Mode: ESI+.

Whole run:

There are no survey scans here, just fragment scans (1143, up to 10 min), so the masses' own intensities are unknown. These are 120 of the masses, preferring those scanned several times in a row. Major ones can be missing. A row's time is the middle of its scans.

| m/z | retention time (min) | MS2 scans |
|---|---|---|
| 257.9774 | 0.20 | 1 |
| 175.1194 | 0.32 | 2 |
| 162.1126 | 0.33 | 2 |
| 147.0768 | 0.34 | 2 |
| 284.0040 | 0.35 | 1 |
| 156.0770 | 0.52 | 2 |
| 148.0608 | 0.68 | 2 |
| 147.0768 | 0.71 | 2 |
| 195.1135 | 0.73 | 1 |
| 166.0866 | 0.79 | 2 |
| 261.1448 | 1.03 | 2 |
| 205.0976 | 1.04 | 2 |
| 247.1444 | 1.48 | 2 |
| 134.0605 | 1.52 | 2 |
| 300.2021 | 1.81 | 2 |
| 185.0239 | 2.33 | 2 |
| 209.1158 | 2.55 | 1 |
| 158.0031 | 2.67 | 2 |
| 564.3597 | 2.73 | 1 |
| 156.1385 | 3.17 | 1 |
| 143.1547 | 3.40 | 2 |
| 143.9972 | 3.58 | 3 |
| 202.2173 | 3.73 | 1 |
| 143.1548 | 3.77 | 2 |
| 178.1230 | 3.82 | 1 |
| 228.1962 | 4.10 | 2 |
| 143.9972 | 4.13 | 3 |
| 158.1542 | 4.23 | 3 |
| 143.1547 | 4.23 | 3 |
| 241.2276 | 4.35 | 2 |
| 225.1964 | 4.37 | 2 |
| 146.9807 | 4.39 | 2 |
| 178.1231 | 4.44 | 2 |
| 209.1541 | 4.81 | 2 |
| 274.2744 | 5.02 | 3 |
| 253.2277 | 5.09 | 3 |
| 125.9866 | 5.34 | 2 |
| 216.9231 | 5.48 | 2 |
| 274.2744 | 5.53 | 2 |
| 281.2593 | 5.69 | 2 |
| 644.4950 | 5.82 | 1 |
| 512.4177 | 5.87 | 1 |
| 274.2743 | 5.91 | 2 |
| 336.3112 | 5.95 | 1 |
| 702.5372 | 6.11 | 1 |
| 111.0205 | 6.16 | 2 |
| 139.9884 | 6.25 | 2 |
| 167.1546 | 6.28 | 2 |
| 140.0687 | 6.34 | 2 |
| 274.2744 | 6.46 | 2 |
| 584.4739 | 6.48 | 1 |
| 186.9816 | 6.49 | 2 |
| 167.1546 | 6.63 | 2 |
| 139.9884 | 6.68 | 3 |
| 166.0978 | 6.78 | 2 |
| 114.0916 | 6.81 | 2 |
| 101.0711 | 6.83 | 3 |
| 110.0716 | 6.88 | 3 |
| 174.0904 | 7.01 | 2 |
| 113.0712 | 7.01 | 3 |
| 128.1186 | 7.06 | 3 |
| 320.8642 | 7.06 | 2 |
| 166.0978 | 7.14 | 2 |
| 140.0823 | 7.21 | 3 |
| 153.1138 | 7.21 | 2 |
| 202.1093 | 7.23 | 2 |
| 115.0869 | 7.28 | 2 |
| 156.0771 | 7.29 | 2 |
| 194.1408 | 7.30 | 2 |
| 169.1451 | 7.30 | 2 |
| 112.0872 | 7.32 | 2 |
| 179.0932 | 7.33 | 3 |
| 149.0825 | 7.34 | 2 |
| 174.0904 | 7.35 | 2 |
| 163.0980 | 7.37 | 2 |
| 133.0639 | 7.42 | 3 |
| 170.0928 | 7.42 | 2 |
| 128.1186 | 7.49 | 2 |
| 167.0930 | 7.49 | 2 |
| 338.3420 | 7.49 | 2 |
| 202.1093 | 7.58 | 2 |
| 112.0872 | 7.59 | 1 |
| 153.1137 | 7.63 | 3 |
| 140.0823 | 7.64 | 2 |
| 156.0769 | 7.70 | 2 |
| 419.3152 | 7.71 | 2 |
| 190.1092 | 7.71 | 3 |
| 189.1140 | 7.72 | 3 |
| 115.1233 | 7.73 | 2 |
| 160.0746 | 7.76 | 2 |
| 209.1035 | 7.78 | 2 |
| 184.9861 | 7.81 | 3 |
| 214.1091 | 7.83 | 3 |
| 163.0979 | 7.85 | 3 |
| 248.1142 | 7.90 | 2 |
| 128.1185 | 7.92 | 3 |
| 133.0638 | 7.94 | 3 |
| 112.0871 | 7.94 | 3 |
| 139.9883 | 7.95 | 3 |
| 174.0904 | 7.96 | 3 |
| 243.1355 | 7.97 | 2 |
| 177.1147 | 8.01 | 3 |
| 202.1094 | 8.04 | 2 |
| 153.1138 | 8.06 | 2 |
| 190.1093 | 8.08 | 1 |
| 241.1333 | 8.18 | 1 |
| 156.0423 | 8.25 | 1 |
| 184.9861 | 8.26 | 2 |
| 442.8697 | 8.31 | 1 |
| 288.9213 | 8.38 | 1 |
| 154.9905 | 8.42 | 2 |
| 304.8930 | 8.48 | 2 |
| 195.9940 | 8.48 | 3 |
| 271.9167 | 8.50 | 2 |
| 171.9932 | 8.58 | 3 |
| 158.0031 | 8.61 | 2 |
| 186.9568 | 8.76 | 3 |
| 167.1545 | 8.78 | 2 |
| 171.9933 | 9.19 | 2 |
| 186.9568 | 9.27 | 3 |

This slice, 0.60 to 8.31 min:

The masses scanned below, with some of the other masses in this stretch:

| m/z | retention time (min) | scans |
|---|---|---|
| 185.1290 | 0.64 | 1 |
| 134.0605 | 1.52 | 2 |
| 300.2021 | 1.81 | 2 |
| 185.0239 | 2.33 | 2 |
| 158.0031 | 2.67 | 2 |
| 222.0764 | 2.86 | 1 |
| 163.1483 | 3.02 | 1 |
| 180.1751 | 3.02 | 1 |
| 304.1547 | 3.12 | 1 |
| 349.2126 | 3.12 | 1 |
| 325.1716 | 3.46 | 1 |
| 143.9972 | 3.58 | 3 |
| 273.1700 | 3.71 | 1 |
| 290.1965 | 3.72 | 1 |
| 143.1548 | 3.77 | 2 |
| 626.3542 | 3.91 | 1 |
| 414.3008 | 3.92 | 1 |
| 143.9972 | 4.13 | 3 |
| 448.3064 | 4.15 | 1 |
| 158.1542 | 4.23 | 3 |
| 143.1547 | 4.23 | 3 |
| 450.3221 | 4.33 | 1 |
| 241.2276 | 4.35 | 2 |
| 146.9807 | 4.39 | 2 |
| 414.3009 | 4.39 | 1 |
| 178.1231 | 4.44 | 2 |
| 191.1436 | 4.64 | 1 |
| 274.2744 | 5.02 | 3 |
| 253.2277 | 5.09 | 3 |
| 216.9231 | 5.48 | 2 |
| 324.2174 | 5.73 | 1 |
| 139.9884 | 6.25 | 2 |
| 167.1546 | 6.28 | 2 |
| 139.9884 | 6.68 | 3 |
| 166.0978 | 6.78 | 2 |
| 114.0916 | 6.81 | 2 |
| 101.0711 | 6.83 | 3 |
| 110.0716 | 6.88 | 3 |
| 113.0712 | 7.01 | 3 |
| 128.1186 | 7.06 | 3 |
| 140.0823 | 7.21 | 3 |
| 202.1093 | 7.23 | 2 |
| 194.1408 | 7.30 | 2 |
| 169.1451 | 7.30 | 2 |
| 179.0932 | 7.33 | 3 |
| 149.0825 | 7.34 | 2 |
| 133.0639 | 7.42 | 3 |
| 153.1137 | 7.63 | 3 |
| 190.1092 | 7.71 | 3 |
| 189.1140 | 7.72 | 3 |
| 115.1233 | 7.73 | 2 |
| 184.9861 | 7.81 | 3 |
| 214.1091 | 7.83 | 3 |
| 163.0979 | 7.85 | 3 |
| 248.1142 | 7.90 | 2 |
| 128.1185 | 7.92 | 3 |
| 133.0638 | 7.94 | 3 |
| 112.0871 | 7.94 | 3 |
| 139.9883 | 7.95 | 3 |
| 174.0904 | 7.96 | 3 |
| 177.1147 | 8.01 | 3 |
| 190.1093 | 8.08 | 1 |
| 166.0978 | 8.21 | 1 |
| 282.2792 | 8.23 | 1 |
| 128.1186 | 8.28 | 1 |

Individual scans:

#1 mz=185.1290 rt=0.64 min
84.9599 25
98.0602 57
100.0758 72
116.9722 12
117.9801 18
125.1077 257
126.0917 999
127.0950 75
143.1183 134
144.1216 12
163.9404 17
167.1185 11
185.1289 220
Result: Composition C9H17N2O2+; not identified further. Confidence 1.00.
Assigned peaks: 98.0602: C5H8NO+ (C4H9NO lost); 100.0758: C5H10NO+ (C4H7NO lost); 125.1077: C7H13N2+ (C2H4O2 lost); 126.0917: C7H12NO+ (C2H5NO lost); 143.1183: C7H15N2O+ (C2H2O lost); 185.1289: C9H17N2O2+ precursor

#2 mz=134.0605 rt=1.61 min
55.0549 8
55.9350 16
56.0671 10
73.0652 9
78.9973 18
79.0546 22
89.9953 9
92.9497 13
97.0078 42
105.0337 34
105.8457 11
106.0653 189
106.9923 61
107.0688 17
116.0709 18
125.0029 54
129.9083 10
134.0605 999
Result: Composition C8H8NO+; not identified further. Confidence 0.97.
Assigned peaks: 79.0546: C6H7+ (C2HNO lost); 105.0337: C7H5O+ (CH3N lost); 106.0653: C7H8N+ (CO lost); 134.0605: C8H8NO+ precursor
Possible structures (probability): Isoindolin-1-one, OC1=NCc2ccccc21 as [M+H]+ 0.26; 2-Oxindole, O=C1Cc2ccccc2N1 as [M+H]+ 0.06; N-Methylanthranilic Acid, CNc1ccccc1C(=O)O as [M+H-H2O]+ 0.04; 2-Amino-3-methylbenzoic acid, Cc1cccc(C(=O)O)c1N as [M+H-H2O]+ 0.03; something else 0.61

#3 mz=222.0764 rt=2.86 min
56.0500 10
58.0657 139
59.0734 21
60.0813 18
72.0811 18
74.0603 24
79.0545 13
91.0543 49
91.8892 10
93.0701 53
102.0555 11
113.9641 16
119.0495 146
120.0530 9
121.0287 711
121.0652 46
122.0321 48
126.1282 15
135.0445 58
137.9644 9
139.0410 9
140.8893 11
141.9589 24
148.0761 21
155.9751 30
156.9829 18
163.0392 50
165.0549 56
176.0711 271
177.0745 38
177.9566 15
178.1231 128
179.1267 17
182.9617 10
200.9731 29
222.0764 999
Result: Best ion formula, uncertain: C11H12NO4+. Confidence 0.82.
Assigned peaks: 58.0657: C3H8N+; 91.0543: C7H7+; 93.0701: C7H9+; 119.0495: C8H7O+; 121.0287: C7H5O2+; 121.0652: C8H9O+; 135.0445: C8H7O2+ (C3H5NO2 lost); 163.0392: C9H7O3+ (C2H5NO lost); 165.0549: C9H9O3+ (C2H3NO lost); 176.0711: C10H10NO2+ (CH2O2 lost); 222.0764: C11H12NO4+ precursor
Possible structures for C11H11NO4 [M+H]+ (probability): Vulnibactin 2, CC1OC(c2ccccc2O)=NC1C(=O)O 0.14; 2-(5-oxo-2,3-dihydro-1,4-benzoxazepin-4-yl)acetic acid, O=C(O)CN1CCOc2ccccc2C1=O 0.04; something else 0.82

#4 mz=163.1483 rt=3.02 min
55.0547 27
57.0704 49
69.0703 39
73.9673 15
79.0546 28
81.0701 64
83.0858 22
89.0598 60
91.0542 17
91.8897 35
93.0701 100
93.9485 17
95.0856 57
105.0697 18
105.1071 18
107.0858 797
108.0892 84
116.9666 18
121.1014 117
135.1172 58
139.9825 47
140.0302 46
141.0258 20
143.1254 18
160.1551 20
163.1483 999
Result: Composition C12H19+; not identified further. Confidence 0.99.
Assigned peaks: 57.0704: C4H9+; 69.0703: C5H9+ (C7H10 lost); 81.0701: C6H9+ (C6H10 lost); 93.0701: C7H9+ (C5H10 lost); 95.0856: C7H11+ (C5H8 lost); 107.0858: C8H11+ (C4H8 lost); 121.1014: C9H13+ (C3H6 lost); 135.1172: C10H15+ (C2H4 lost); 163.1483: C12H19+ precursor

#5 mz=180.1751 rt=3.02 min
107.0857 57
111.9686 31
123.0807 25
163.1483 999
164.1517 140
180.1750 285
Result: Composition C12H22N+; not identified further. Confidence 1.00. Class: Organonitrogen compounds.
Assigned peaks: 107.0857: C8H11+ (C4H11N lost); 163.1483: C12H19+ (NH3 lost); 180.1750: C12H22N+ precursor

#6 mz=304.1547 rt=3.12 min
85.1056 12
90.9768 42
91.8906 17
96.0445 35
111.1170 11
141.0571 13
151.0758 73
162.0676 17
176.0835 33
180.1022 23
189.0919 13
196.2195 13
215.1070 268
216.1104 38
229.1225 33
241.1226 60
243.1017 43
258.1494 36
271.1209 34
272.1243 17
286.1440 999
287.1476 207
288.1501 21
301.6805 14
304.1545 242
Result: Composition C17H22NO4+; not identified further. Confidence 1.00.
Assigned peaks: 151.0758: C9H11O2+; 215.1070: C14H15O2+ (C3H7NO2 lost); 241.1226: C16H17O2+ (CH5NO2 lost); 243.1017: C15H15O3+ (C2H7NO lost); 286.1440: C17H20NO3+ (H2O lost); 304.1545: C17H22NO4+ precursor

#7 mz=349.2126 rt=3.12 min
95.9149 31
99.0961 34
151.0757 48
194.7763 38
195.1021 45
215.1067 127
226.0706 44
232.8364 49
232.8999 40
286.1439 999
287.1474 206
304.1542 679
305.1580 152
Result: Composition C19H29N2O4+; not identified further. Confidence 0.99.
Assigned peaks: 151.0757: C9H11O2+; 195.1021: C11H15O3+; 215.1067: C14H15O2+; 286.1439: C17H20NO3+; 304.1542: C17H22NO4+ (C2H7N lost)

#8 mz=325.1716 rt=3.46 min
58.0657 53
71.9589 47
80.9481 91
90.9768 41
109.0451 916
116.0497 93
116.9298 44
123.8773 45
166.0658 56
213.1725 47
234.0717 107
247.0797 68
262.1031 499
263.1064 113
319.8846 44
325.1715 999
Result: Best structure, with high confidence: Citalopram, CN(C)CCCC1(c2ccc(F)cc2)OCc2cc(C#N)ccc21 (C20H21FN2O, [M+H]+). Confidence 0.96. Class: Benzene and substituted derivatives.
Assigned peaks: 58.0657: C3H8N+ dimethyliminium; 109.0451: C7H6F+ fluorobenzyl; 116.0497: C8H6N+; 262.1031: C18H13FN+; 325.1715: C20H22FN2O+ precursor
Possible structures for C20H21FN2O [M+H]+ (probability): Citalopram, CN(C)CCCC1(c2ccc(F)cc2)OCc2cc(C#N)ccc21 0.96; something else 0.04

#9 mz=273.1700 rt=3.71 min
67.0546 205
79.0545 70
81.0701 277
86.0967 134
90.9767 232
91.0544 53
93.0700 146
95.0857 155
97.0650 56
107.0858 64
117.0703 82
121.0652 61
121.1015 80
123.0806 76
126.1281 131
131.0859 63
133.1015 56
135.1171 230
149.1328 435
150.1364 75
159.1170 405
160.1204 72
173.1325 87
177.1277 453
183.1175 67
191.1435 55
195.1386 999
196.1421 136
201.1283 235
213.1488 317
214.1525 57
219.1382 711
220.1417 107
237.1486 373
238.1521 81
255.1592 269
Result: Level 4: C14H24O5 | [M+H]+.
Assigned peaks: 67.0546: C5H7+; 79.0545: C6H7+; 81.0701: C6H9+; 91.0544: C7H7+; 93.0700: C7H9+; 95.0857: C7H11+; 97.0650: C6H9O+; 107.0858: C8H11+; 117.0703: C9H9+; 121.0652: C8H9O+; 121.1015: C9H13+; 123.0806: C8H11O+; 131.0859: C10H11+; 133.1015: C10H13+; 135.1171: C10H15+; 149.1328: C11H17+; 159.1170: C12H15+; 173.1325: C13H17+; 177.1277: C12H17O+; 183.1175: C14H15+; 191.1435: C13H19O+; 195.1386: C12H19O2+ (C2H6O3 lost); 201.1283: C14H17O+; 213.1488: C12H21O3+ (C2H4O2 lost); 219.1382: C14H19O2+ (3 H2O lost); 237.1486: C14H21O3+ (2 H2O lost); 255.1592: C14H23O4+ (H2O lost)

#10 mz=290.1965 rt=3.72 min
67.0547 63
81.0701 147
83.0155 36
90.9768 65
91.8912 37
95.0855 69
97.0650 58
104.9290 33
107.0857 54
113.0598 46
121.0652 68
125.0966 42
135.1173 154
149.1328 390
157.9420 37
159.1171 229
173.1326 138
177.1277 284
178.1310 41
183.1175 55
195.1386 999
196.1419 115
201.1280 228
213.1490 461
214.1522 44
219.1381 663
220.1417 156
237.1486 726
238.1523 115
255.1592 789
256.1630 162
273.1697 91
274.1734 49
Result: Elutes with scan 9, and together they fit one molecule, C14H24O5, as [M+H]+ there and [M+NH4]+ here. That would make the ion C14H28NO5+.
Assigned peaks: 67.0547: C5H7+; 81.0701: C6H9+; 95.0855: C7H11+; 97.0650: C6H9O+; 107.0857: C8H11+; 113.0598: C6H9O2+; 121.0652: C8H9O+; 125.0966: C8H13O+; 135.1173: C10H15+; 149.1328: C11H17+; 159.1171: C12H15+; 173.1326: C13H17+; 177.1277: C12H17O+; 195.1386: C12H19O2+; 201.1280: C14H17O+; 213.1490: C12H21O3+ (C2H7NO2 lost); 219.1381: C14H19O2+; 237.1486: C14H21O3+ (2 H2O + NH3 lost); 255.1592: C14H23O4+ (H2O + NH3 lost); 273.1697: C14H25O5+ (NH3 lost)
Possible structures for C14H24O5 [M+NH4]+ (probability): 8-[5-(carboxymethyl)oxolan-2-yl]octanoic acid, O=C(O)CCCCCCCC1CCC(CC(=O)O)O1 0.27; something else 0.73

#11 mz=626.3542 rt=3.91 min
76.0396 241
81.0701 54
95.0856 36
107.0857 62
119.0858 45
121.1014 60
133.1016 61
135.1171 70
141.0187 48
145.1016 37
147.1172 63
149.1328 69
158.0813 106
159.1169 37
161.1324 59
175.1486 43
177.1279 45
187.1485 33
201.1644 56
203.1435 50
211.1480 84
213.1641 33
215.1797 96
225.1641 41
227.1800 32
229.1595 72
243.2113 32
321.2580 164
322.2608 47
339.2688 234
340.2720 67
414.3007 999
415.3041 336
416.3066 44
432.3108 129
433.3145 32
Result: C32H52NO11+; most likely C32H51NO11 as [M+H]+. No structure assigned. Confidence 0.97.
Assigned peaks: 76.0396: C2H6NO2+; 81.0701: C6H9+; 107.0857: C8H11+; 119.0858: C9H11+; 121.1014: C9H13+; 133.1016: C10H13+; 135.1171: C10H15+; 141.0187: C6H5O4+; 147.1172: C11H15+; 149.1328: C11H17+; 158.0813: C7H12NO3+; 161.1324: C12H17+; 175.1486: C13H19+; 177.1279: C12H17O+; 201.1644: C15H21+; 203.1435: C14H19O+; 211.1480: C16H19+; 215.1797: C16H23+; 225.1641: C17H21+; 229.1595: C16H21O+; 321.2580: C24H33+; 339.2688: C24H35O+; 414.3007: C26H40NO3+; 432.3108: C26H42NO4+
Possible structures for C32H51NO11 [M+H]+ (probability): Glycochenodeoxycholic acid 3-glucuronide, CC(CCC(=O)NCC(=O)O)C1CCC2C3C(O)CC4CC(OC5OC(C(=O)O)C(O)C(O)C5O)CCC4(C)C3CCC12C 0.17; CC(CCC(=O)NCC(=O)O)C1CCC2C3CCC4CC(OC5OC(C(=O)O)C(O)C(O)C5O)CCC4(C)C3CC(O)C12C (in silico) 0.12; something else 0.71

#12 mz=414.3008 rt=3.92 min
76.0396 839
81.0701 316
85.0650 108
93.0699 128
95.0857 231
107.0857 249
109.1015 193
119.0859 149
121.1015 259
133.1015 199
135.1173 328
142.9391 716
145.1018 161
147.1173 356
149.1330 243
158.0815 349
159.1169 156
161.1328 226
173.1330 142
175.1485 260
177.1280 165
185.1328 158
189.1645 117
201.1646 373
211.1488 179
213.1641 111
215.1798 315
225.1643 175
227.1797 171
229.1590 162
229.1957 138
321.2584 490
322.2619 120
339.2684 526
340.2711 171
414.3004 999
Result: Composition C26H40NO3+; not identified further. Confidence 1.00. Class: Steroids and steroid derivatives.
Assigned peaks: 76.0396: C2H6NO2+; 81.0701: C6H9+; 85.0650: C5H9O+; 93.0699: C7H9+; 95.0857: C7H11+; 107.0857: C8H11+; 109.1015: C8H13+; 119.0859: C9H11+; 121.1015: C9H13+; 133.1015: C10H13+; 135.1173: C10H15+; 145.1018: C11H13+; 147.1173: C11H15+; 149.1330: C11H17+; 158.0815: C7H12NO3+; 159.1169: C12H15+; 161.1328: C12H17+; 173.1330: C13H17+; 175.1485: C13H19+; 177.1280: C12H17O+; 185.1328: C14H17+; 189.1645: C14H21+; 201.1646: C15H21+; 211.1488: C16H19+; 213.1641: C16H21+; 215.1798: C16H23+; 225.1643: C17H21+; 227.1797: C17H23+; 229.1590: C16H21O+; 229.1957: C17H25+; 321.2584: C24H33+ (C2H7NO3 lost); 339.2684: C24H35O+ (C2H5NO2 lost); 414.3004: C26H40NO3+ precursor

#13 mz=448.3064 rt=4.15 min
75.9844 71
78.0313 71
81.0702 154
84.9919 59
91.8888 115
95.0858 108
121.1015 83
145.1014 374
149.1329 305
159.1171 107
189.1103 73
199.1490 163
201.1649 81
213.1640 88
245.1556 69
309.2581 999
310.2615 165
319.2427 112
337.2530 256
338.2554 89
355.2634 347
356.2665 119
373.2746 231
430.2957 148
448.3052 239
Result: Composition C26H42NO5+; not identified further. Confidence 1.00. Class: Steroids and steroid derivatives.
Assigned peaks: 81.0702: C6H9+; 84.9919: C3HO3+; 95.0858: C7H11+; 121.1015: C9H13+; 145.1014: C11H13+; 149.1329: C11H17+; 159.1171: C12H15+; 199.1490: C15H19+; 201.1649: C15H21+; 213.1640: C16H21+; 309.2581: C23H33+; 319.2427: C24H31+; 337.2530: C24H33O+; 355.2634: C24H35O2+ (C2H7NO3 lost); 373.2746: C24H37O3+ (C2H5NO2 lost); 430.2957: C26H40NO4+ (H2O lost); 448.3052: C26H42NO5+ precursor

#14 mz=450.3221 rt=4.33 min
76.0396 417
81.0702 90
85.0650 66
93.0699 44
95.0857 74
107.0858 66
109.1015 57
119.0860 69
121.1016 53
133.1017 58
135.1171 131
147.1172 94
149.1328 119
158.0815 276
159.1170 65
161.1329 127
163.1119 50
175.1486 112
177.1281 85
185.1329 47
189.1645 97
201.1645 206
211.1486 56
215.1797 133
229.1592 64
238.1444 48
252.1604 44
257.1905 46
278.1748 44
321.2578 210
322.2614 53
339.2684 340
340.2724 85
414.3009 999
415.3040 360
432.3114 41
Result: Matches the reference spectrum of Glycoursodeoxycholic acid. Formula C26H43NO5, ion [M+H]+, structure CC(CCC(=O)NCC(=O)O)C1CCC2C3C(O)CC4CC(O)CCC4(C)C3CCC12C. The isomer glycodeoxycholic acid (CC(CCC(=O)NCC(=O)O)C1CCC2C3CCC4CC(O)CCC4(C)C3CC(O)C12C) fits about as well.
Assigned peaks: 76.0396: C2H6NO2+; 81.0702: C6H9+; 85.0650: C5H9O+; 93.0699: C7H9+; 95.0857: C7H11+; 107.0858: C8H11+; 109.1015: C8H13+; 119.0860: C9H11+; 121.1016: C9H13+; 133.1017: C10H13+; 135.1171: C10H15+; 147.1172: C11H15+; 149.1328: C11H17+; 158.0815: C7H12NO3+; 159.1170: C12H15+; 161.1329: C12H17+; 163.1119: C11H15O+; 175.1486: C13H19+; 177.1281: C12H17O+; 185.1329: C14H17+; 189.1645: C14H21+; 201.1645: C15H21+; 211.1486: C16H19+; 215.1797: C16H23+; 229.1592: C16H21O+; 238.1444: C13H20NO3+; 252.1604: C14H22NO3+; 257.1905: C18H25O+; 321.2578: C24H33+; 339.2684: C24H35O+; 414.3009: C26H40NO3+ (2 H2O lost); 432.3114: C26H42NO4+ (H2O lost)

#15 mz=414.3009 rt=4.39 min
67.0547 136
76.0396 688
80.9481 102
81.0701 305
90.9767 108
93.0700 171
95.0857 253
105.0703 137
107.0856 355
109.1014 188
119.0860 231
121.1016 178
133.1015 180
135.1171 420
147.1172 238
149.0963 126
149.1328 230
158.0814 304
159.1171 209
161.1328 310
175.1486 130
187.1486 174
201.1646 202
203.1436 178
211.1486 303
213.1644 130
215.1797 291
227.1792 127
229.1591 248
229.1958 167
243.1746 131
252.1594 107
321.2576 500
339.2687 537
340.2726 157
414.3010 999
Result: Appears at about the same time as scan 14, and the two masses fit one molecule, C26H43NO5, as [M+H]+ there and [M+H-2H2O]+ here. So this ion is probably C26H40NO3+.
Assigned peaks: 67.0547: C5H7+; 76.0396: C2H6NO2+; 81.0701: C6H9+; 93.0700: C7H9+; 95.0857: C7H11+; 105.0703: C8H9+; 107.0856: C8H11+; 109.1014: C8H13+; 119.0860: C9H11+; 121.1016: C9H13+; 133.1015: C10H13+; 135.1171: C10H15+; 147.1172: C11H15+; 149.0963: C10H13O+; 149.1328: C11H17+; 158.0814: C7H12NO3+; 159.1171: C12H15+; 161.1328: C12H17+; 175.1486: C13H19+; 187.1486: C14H19+; 201.1646: C15H21+; 203.1436: C14H19O+; 211.1486: C16H19+; 213.1644: C16H21+; 215.1797: C16H23+; 227.1792: C17H23+; 229.1591: C16H21O+; 229.1958: C17H25+; 243.1746: C17H23O+; 252.1594: C14H22NO3+; 321.2576: C24H33+ (C2H7NO3 lost); 339.2687: C24H35O+ (C2H5NO2 lost); 414.3010: C26H40NO3+ precursor

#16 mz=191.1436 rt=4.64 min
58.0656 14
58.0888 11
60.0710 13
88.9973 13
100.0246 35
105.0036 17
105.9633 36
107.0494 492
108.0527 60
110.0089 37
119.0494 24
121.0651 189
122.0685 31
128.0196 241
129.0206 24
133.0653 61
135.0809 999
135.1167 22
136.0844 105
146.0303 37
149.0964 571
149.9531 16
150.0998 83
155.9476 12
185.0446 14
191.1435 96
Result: Composition C13H19O+; not identified further. Confidence 1.00.
Assigned peaks: 107.0494: C7H7O+ (C6H12 lost); 121.0651: C8H9O+ (C5H10 lost); 133.0653: C9H9O+ (C4H10 lost); 135.0809: C9H11O+ (C4H8 lost); 149.0964: C10H13O+ (C3H6 lost); 191.1435: C13H19O+ precursor

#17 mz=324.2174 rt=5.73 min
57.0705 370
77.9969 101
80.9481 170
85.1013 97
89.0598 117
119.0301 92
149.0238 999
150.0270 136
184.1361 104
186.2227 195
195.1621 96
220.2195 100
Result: C18H30NO4+; most likely C18H26O4 as [M+NH4]+. No structure assigned. Confidence 0.90.
Assigned peaks: 57.0705: C4H9+; 85.1013: C6H13+; 149.0238: C8H5O3+

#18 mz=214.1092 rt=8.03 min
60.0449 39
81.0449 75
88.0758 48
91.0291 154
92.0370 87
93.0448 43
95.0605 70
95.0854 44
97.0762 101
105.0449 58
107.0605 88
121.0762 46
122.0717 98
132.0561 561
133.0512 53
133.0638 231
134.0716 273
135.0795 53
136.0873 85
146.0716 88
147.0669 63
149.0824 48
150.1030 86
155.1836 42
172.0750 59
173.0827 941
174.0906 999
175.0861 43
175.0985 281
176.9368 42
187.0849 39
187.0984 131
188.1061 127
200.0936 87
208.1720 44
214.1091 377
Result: Composition C11H12N5+; not identified further. Confidence 0.96.
Assigned peaks: 81.0449: C4H5N2+; 91.0291: C5H3N2+; 93.0448: C5H5N2+; 95.0605: C5H7N2+; 97.0762: C5H9N2+; 105.0449: C6H5N2+; 107.0605: C6H7N2+; 121.0762: C7H9N2+ (C4H3N3 lost); 122.0717: C6H8N3+ (C5H4N2 lost); 132.0561: C7H6N3+ (C4H6N2 lost); 133.0512: C6H5N4+ (C5H7N lost); 133.0638: C7H7N3+•; 134.0716: C7H8N3+ (C4H4N2 lost); 136.0873: C7H10N3+ (C4H2N2 lost); 146.0716: C8H8N3+ (C3H4N2 lost); 147.0669: C7H7N4+ (C4H5N lost); 149.0824: C7H9N4+ (C4H3N lost); 173.0827: C9H9N4+ (C2H3N lost); 174.0906: C9H10N4+•; 175.0985: C9H11N4+ (C2HN lost); 187.0984: C10H11N4+ (HCN lost); 188.1061: C10H12N4+•; 200.0936: C10H10N5+ (CH2 lost); 214.1091: C11H12N5+ precursor

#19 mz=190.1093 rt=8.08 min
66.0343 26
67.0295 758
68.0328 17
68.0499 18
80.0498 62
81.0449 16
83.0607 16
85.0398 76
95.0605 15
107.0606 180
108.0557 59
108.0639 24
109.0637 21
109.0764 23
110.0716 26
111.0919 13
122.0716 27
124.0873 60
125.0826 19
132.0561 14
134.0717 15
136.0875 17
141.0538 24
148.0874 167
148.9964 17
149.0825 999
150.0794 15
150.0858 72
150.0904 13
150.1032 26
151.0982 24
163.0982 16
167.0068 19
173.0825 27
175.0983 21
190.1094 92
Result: Composition C9H12N5+; not identified further. Confidence 0.99.
Assigned peaks: 67.0295: C3H3N2+; 80.0498: C5H6N+; 107.0606: C6H7N2+ (C3H5N3 lost); 108.0557: C5H6N3+ (C4H6N2 lost); 124.0873: C6H10N3+ (C3H2N2 lost); 148.0874: C8H10N3+ (CH2N2 lost); 149.0825: C7H9N4+ (C2H3N lost); 190.1094: C9H12N5+ precursor

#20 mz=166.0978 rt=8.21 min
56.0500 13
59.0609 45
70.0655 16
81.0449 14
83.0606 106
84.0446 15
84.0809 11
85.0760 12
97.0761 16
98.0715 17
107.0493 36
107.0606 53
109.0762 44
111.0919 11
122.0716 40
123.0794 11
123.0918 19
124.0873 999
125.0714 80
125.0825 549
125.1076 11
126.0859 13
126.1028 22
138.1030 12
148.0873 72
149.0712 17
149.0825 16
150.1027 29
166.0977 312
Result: C8H12N3O+; most likely C8H11N3O as [M+H]+. No structure assigned. Confidence 0.90.
Assigned peaks: 59.0609: C2H7N2+; 83.0606: C4H7N2+ (C4H5NO lost); 107.0606: C6H7N2+ (C2H5NO lost); 109.0762: C6H9N2+ (C2H3NO lost); 122.0716: C6H8N3+ (C2H4O lost); 124.0873: C6H10N3+ (C2H2O lost); 125.0714: C6H9N2O+ (C2H3N lost); 148.0873: C8H10N3+ (H2O lost); 166.0977: C8H12N3O+ precursor
Possible structures for C8H11N3O [M+H]+ (probability): N-(2,5-dimethylpyrimidin-4-yl)acetamide, CC(=O)Nc1nc(C)ncc1C (in silico) 0.09; CC(=O)Nc1cnc(C)nc1C (in silico) 0.04; CC(=O)Nc1nc(C)cnc1C (in silico) 0.04; something else 0.83

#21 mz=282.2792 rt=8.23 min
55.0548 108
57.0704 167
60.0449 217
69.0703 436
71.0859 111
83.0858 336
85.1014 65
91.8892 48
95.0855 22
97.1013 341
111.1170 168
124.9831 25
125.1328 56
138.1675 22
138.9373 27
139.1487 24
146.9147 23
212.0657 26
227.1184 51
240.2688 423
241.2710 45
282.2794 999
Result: Composition C18H36NO+; not identified further. Confidence 1.00.
Assigned peaks: 55.0548: C4H7+; 57.0704: C4H9+; 60.0449: C2H6NO+; 69.0703: C5H9+; 71.0859: C5H11+; 83.0858: C6H11+; 85.1014: C6H13+; 95.0855: C7H11+; 97.1013: C7H13+; 111.1170: C8H15+; 125.1328: C9H17+; 139.1487: C10H19+; 240.2688: C16H34N+ (C2H2O lost); 282.2794: C18H36NO+ precursor
Possible structures (probability): N-[(E)-hexadec-2-enyl]acetamide, CCCCCCCCCCCCCC=CCNC(C)=O as [M+H]+ 0.44; N-[(2S,3R)-3-hydroxyhexadecan-2-yl]acetamide, CCCCCCCCCCCCCC(O)C(C)NC(C)=O as [M+H-H2O]+ 0.08; something else 0.48

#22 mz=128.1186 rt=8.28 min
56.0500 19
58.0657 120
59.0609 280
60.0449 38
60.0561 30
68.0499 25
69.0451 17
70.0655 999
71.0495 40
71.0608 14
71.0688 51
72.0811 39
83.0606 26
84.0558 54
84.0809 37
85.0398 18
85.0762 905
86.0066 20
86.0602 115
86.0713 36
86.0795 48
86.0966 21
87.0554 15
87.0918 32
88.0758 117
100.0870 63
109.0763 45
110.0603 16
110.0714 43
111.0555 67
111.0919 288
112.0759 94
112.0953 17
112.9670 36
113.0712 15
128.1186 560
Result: Composition C6H14N3+; not identified further. Confidence 1.00.
Assigned peaks: 58.0657: C3H8N+ (C3H6N2 lost); 59.0609: C2H7N2+ (C4H7N lost); 70.0655: C4H8N+ (C2H6N2 lost); 84.0558: C3H6N3+ (C3H8 lost); 85.0762: C4H9N2+ (C2H5N lost); 100.0870: C4H10N3+ (C2H4 lost); 111.0919: C6H11N2+ (NH3 lost); 128.1186: C6H14N3+ precursor

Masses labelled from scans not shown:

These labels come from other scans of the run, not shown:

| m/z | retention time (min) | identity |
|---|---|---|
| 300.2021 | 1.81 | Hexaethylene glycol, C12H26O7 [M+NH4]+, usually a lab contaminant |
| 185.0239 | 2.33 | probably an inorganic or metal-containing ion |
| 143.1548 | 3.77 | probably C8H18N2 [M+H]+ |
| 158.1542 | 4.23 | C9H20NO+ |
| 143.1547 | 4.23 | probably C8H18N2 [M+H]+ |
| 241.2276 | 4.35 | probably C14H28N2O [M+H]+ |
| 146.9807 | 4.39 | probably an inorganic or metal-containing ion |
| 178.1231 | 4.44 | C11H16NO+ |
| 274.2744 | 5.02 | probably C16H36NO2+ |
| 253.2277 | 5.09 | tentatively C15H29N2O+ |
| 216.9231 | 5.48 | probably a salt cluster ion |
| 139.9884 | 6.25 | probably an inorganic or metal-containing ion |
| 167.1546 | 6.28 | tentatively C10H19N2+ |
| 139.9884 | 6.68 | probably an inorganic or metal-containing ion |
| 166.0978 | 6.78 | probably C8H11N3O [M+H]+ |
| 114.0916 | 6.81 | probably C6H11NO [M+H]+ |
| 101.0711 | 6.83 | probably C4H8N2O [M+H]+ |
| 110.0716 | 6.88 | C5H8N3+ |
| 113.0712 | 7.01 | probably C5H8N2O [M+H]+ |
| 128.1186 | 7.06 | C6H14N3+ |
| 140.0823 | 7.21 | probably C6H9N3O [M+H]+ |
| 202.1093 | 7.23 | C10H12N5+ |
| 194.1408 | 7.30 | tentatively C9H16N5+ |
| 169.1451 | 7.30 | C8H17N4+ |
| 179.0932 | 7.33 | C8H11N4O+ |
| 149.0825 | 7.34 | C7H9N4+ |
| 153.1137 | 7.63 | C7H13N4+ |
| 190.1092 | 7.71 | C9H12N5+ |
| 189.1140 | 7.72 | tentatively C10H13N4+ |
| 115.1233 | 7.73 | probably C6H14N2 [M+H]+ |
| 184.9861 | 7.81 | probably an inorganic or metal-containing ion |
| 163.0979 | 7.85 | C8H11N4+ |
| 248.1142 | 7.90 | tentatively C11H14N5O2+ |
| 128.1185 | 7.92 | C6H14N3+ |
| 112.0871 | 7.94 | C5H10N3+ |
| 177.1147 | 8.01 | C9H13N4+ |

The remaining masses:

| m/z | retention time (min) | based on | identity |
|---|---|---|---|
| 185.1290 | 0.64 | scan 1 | C9H17N2O2+ |
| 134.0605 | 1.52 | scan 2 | C8H8NO+ |
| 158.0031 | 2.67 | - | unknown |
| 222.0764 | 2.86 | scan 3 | tentatively C11H12NO4+ |
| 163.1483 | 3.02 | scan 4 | C12H19+ |
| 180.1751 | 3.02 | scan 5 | C12H22N+ |
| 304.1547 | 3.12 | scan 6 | C17H22NO4+ |
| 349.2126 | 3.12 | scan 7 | C19H29N2O4+ |
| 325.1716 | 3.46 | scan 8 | Citalopram, C20H21FN2O [M+H]+ |
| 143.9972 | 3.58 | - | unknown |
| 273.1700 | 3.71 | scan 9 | probably C14H24O5 [M+H]+ |
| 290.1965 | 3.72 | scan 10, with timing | probably [M+NH4]+ of the molecule that gives 273.1700 (C14H24O5) |
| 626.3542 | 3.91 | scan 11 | probably C32H51NO11 [M+H]+ |
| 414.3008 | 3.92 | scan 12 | C26H40NO3+ |
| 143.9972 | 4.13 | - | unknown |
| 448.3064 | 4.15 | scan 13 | C26H42NO5+ |
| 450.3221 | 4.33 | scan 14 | putatively Glycoursodeoxycholic acid or an isomer, C26H43NO5 [M+H]+ |
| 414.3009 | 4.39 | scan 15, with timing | probably [M+H-2H2O]+ of the molecule that gives 450.3221 (putatively Glycoursodeoxycholic acid or an isomer) |
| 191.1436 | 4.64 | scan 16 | C13H19O+ |
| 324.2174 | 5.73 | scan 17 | probably C18H26O4 [M+NH4]+ |
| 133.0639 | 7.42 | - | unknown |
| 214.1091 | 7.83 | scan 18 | C11H12N5+ |
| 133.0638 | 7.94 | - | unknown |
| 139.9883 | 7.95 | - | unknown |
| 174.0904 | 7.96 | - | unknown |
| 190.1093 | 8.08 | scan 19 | C9H12N5+ |
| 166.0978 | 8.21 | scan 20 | probably C8H11N3O [M+H]+ |
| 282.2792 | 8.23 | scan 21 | C18H36NO+ |
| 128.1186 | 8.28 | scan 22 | C6H14N3+ |

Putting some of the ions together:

- At 3.71 min, 2 masses probably come from one molecule, C14H24O5: 273.1700 [M+H]+ and 290.1965 [M+NH4]+.
- At 4.33 min, 2 masses probably come from one molecule, putatively Glycoursodeoxycholic acid or an isomer (C26H43NO5): 450.3221 [M+H]+ and 414.3009 [M+H-2H2O]+.